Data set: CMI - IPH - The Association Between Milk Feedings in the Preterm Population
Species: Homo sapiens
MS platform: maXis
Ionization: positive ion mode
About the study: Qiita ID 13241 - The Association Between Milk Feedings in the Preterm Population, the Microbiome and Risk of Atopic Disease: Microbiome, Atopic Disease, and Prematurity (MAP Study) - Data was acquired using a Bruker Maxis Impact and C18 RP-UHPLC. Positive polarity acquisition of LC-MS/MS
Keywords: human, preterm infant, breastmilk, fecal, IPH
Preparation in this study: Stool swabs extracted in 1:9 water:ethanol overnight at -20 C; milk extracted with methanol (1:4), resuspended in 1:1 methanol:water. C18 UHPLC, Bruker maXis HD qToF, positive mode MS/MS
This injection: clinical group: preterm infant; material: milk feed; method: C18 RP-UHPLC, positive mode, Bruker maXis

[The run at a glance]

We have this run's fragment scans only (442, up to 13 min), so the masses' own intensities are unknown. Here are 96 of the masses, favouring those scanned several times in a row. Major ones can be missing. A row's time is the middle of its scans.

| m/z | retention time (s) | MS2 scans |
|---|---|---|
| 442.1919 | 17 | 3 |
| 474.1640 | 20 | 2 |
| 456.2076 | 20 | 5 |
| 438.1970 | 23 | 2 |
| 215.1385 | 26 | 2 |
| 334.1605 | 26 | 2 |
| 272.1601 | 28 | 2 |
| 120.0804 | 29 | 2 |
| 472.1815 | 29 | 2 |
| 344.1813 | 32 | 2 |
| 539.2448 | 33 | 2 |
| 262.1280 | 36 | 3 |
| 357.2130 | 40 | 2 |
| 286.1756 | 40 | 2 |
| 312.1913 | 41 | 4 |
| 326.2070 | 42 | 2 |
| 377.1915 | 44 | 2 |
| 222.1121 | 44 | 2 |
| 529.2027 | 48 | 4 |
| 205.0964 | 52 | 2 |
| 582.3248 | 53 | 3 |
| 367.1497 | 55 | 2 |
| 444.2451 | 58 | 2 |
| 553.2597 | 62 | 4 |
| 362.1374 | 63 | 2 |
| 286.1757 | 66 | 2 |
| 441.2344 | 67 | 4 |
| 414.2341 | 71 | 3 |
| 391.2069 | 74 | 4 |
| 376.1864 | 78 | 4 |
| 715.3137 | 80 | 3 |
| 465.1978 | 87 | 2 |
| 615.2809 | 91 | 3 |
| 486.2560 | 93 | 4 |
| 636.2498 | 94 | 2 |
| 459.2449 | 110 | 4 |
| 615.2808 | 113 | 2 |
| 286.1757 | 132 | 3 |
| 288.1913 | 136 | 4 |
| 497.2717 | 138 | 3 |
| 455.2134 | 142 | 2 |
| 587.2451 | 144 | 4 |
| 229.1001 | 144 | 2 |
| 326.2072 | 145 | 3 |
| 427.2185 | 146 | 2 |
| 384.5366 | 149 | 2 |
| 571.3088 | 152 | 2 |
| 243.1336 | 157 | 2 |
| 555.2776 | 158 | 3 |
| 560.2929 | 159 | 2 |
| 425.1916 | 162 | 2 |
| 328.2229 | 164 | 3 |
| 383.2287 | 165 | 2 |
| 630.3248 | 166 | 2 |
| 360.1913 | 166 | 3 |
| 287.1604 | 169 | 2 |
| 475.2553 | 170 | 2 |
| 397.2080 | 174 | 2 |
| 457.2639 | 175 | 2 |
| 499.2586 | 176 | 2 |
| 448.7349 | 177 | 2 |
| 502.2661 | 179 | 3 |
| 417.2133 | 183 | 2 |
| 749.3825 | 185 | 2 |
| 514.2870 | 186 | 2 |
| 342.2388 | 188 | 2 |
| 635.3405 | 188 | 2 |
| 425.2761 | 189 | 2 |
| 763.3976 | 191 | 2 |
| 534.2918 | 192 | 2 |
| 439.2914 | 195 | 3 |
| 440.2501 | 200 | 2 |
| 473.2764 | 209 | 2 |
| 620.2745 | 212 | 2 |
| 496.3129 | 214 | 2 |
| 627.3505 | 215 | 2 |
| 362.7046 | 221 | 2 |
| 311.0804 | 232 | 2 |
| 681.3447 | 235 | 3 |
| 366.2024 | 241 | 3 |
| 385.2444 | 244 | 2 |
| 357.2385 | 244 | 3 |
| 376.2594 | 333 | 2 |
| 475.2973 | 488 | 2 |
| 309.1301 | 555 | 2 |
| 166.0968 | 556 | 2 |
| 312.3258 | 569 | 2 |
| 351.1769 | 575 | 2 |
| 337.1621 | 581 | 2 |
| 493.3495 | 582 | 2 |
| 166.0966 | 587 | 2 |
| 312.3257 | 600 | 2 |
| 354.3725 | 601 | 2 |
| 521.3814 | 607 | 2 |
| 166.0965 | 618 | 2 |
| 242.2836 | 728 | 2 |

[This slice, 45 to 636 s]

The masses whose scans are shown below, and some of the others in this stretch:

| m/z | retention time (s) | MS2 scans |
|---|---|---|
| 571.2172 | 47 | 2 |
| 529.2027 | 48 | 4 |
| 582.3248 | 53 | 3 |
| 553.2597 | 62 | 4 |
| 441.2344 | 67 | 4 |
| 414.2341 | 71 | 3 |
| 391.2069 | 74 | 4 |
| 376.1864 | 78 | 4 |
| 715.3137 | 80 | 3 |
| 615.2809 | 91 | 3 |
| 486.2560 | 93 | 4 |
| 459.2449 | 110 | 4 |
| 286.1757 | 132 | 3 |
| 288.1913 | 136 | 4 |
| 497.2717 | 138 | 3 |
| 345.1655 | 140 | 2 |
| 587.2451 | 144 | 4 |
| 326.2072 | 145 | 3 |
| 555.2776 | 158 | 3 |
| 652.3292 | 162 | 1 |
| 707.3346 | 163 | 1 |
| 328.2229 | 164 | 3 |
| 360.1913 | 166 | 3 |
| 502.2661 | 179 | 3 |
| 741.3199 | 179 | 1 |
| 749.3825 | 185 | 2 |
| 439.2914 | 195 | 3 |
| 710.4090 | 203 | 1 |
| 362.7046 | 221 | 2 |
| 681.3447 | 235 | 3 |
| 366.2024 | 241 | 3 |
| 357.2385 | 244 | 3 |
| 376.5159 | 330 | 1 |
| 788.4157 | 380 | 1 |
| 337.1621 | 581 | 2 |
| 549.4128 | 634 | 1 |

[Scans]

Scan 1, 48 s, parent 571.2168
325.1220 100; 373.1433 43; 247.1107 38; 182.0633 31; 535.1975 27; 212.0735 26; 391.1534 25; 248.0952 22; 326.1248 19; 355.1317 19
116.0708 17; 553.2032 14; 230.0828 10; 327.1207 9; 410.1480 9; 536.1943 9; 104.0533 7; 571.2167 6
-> Neutral losses: H2O to 553.2032, 2 H2O to 535.1975, C6H12O6 to 391.1534, C12H20O10 to 247.1107. Low-mass fragments fit 116.0708 C5H10NO2+. Candidate ion formulas, none certain: C31H31N4O7+ 0.09. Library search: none.

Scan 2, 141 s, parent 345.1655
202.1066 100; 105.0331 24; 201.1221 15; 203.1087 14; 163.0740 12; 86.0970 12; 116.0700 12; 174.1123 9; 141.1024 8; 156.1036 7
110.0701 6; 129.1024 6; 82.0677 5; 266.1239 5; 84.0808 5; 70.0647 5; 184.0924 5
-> Low-mass fragments fit 141.1024 C7H13N2O+, 129.1024 C6H13N2O+, 116.0700 C5H10NO2+, 86.0970 C5H12N+. Candidate ion formulas, none certain: C15H25N2O7+ 0.43. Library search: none.

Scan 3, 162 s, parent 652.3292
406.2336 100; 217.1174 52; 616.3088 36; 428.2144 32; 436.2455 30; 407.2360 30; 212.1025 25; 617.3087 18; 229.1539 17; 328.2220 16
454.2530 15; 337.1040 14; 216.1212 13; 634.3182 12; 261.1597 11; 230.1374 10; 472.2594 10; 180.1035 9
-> Neutral losses: H2O to 634.3182, 2 H2O to 616.3088, C12H20O10 to 328.2220. No formula scored well. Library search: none.

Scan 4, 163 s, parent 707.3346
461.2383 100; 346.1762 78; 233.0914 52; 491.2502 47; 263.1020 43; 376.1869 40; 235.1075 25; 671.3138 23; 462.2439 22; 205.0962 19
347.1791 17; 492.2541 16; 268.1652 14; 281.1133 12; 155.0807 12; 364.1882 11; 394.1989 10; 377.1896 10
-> Neutral losses: 2 H2O to 671.3138. Candidate ion formulas, none certain: C35H51N2O13+ 0.09. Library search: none.

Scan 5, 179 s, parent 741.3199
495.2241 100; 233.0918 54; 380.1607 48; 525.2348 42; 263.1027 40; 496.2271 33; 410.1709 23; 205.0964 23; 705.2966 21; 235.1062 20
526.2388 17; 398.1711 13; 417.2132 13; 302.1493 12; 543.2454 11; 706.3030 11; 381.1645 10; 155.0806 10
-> Neutral losses: 2 H2O to 705.2966, C12H20O10 to 417.2132. Candidate ion formulas, none certain: C38H49N2O13+ 0.13. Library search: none.

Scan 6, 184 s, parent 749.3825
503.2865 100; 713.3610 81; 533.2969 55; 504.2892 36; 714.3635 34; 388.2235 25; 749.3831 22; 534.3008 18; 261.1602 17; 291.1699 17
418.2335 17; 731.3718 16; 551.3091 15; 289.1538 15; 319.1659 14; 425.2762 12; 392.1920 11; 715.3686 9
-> Neutral losses: H2O to 731.3718, 2 H2O to 713.3610, C12H20O10 to 425.2762. No formula scored well. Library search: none.

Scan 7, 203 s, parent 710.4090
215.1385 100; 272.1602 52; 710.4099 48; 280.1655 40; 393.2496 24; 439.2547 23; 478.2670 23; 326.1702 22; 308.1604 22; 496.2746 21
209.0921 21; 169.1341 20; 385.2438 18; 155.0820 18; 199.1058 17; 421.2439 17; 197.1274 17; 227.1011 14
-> Tentatively CC(C)CC(NC(=O)C(NC(=O)C1CCCN1C(=O)C(N)CCC(=O)O)C(C)C)C(=O)NCC(=O)N1CCCC1C(=O)NC(C(=O)O)C(C)C or a related isomer (C33H55N7O10, [M+H]+). Estimated probability 0.66. Class: Polypeptides.
Annotated peaks: 155.0820 C7H11N2O2+; 169.1341 C9H17N2O+; 197.1274 C10H17N2O2+; 209.0921 C10H13N2O3+; 215.1385 C10H19N2O3+; 227.1011 C10H15N2O4+; 280.1655 C14H22N3O3+; 478.2670 C23H36N5O6+; 710.4099 C33H56N7O10+ (precursor)

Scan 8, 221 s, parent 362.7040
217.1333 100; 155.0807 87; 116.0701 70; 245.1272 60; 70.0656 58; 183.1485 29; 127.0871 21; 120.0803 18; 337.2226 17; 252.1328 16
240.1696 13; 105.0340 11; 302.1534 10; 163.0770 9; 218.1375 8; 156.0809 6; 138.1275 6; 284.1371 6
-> Low-mass fragments fit 156.0809 C11H10N+, 138.1275 C9H16N+, 127.0871 C6H11N2O+, 120.0803 C8H10N+, 116.0701 C5H10NO2+, 70.0656 C4H8N+. Possible markers: 120.0803 (phenylalanine immonium), 70.0656 (proline immonium). No formula scored well. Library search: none.

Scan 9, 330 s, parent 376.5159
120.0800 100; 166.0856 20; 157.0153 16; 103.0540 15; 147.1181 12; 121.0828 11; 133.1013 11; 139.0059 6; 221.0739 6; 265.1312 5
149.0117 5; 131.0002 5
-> Low-mass fragments fit 133.1013 C10H13+, 120.0800 C8H10N+, 103.0540 C8H7+. Possible markers: 120.0800 (phenylalanine immonium). No formula scored well. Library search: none.

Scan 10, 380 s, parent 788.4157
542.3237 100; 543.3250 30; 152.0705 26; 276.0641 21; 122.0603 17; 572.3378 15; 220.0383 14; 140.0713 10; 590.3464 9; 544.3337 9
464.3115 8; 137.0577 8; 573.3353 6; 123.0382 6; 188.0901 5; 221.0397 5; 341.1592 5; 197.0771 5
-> Low-mass fragments fit 140.0713 C7H10NO2+, 122.0603 C7H8NO+. No formula scored well. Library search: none.

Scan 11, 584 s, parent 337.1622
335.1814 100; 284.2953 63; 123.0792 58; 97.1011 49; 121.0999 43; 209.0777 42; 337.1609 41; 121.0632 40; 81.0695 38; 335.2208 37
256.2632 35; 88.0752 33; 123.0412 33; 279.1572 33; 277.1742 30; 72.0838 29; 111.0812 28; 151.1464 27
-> Best ion formula, uncertain: C18H25O6+. This spectrum alone may not be enough to confirm it.

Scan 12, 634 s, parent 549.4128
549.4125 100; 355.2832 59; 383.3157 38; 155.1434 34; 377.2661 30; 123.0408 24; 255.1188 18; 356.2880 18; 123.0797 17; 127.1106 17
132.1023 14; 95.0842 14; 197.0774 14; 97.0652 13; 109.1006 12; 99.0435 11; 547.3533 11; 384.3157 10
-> C31H58NaO6+; most likely C31H58O6 as [M+Na]+. No structure assigned. Estimated probability 0.76.
Annotated peaks: 95.0842 C7H11+; 97.0652 C6H9O+; 99.0435 C5H7O2+; 109.1006 C8H13+; 123.0408 C5H8NaO2+; 123.0797 C8H11O+; 127.1106 C8H15O+; 155.1434 C10H19O+; 197.0774 C8H14NaO4+; 255.1188 C11H20NaO5+; 377.2661 C21H38NaO4+; 383.3157 C23H43O4+; 549.4125 C31H58NaO6+ (precursor)

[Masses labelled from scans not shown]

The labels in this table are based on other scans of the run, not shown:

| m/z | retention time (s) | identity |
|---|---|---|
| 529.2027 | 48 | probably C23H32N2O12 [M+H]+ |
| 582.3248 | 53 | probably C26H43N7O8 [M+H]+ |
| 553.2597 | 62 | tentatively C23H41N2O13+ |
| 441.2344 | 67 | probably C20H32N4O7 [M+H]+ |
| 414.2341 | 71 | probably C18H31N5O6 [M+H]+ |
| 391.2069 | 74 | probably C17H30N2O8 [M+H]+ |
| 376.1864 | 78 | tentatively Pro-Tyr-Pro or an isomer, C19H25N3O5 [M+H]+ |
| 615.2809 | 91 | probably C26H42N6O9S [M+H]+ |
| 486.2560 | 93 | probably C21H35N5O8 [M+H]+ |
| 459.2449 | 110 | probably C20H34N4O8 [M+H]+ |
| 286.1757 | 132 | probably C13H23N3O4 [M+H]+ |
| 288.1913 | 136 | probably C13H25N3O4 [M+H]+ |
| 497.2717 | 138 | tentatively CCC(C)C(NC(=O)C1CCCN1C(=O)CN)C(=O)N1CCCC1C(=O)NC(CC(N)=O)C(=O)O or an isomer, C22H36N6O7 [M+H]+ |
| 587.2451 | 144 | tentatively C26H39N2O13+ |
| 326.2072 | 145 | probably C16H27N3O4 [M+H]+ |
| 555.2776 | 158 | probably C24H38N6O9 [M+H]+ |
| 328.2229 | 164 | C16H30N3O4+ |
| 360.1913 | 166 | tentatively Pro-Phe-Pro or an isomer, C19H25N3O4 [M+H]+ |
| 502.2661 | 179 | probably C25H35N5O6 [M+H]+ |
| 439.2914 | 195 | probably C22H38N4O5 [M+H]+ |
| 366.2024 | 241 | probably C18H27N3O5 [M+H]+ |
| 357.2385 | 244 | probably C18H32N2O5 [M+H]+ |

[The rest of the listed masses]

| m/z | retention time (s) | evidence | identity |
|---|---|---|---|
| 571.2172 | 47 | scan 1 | unknown |
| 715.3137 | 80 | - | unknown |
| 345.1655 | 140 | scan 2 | unknown |
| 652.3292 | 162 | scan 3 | unknown |
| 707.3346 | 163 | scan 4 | unknown |
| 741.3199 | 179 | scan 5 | unknown |
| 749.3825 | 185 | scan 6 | unknown |
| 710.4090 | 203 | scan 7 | tentatively CC(C)CC(NC(=O)C(NC(=O)C1CCCN1C(=O)C(N)CCC(=O)O)C(C)C)C(=O)NCC(=O)N1CCCC1C(=O)NC(C(=O)O)C(C)C or an isomer, C33H55N7O10 [M+H]+ |
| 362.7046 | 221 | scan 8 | unknown |
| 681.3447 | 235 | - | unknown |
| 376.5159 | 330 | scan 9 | unknown |
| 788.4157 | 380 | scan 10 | unknown |
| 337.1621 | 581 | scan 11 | tentatively C18H25O6+ |
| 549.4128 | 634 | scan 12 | probably C31H58O6 [M+Na]+ |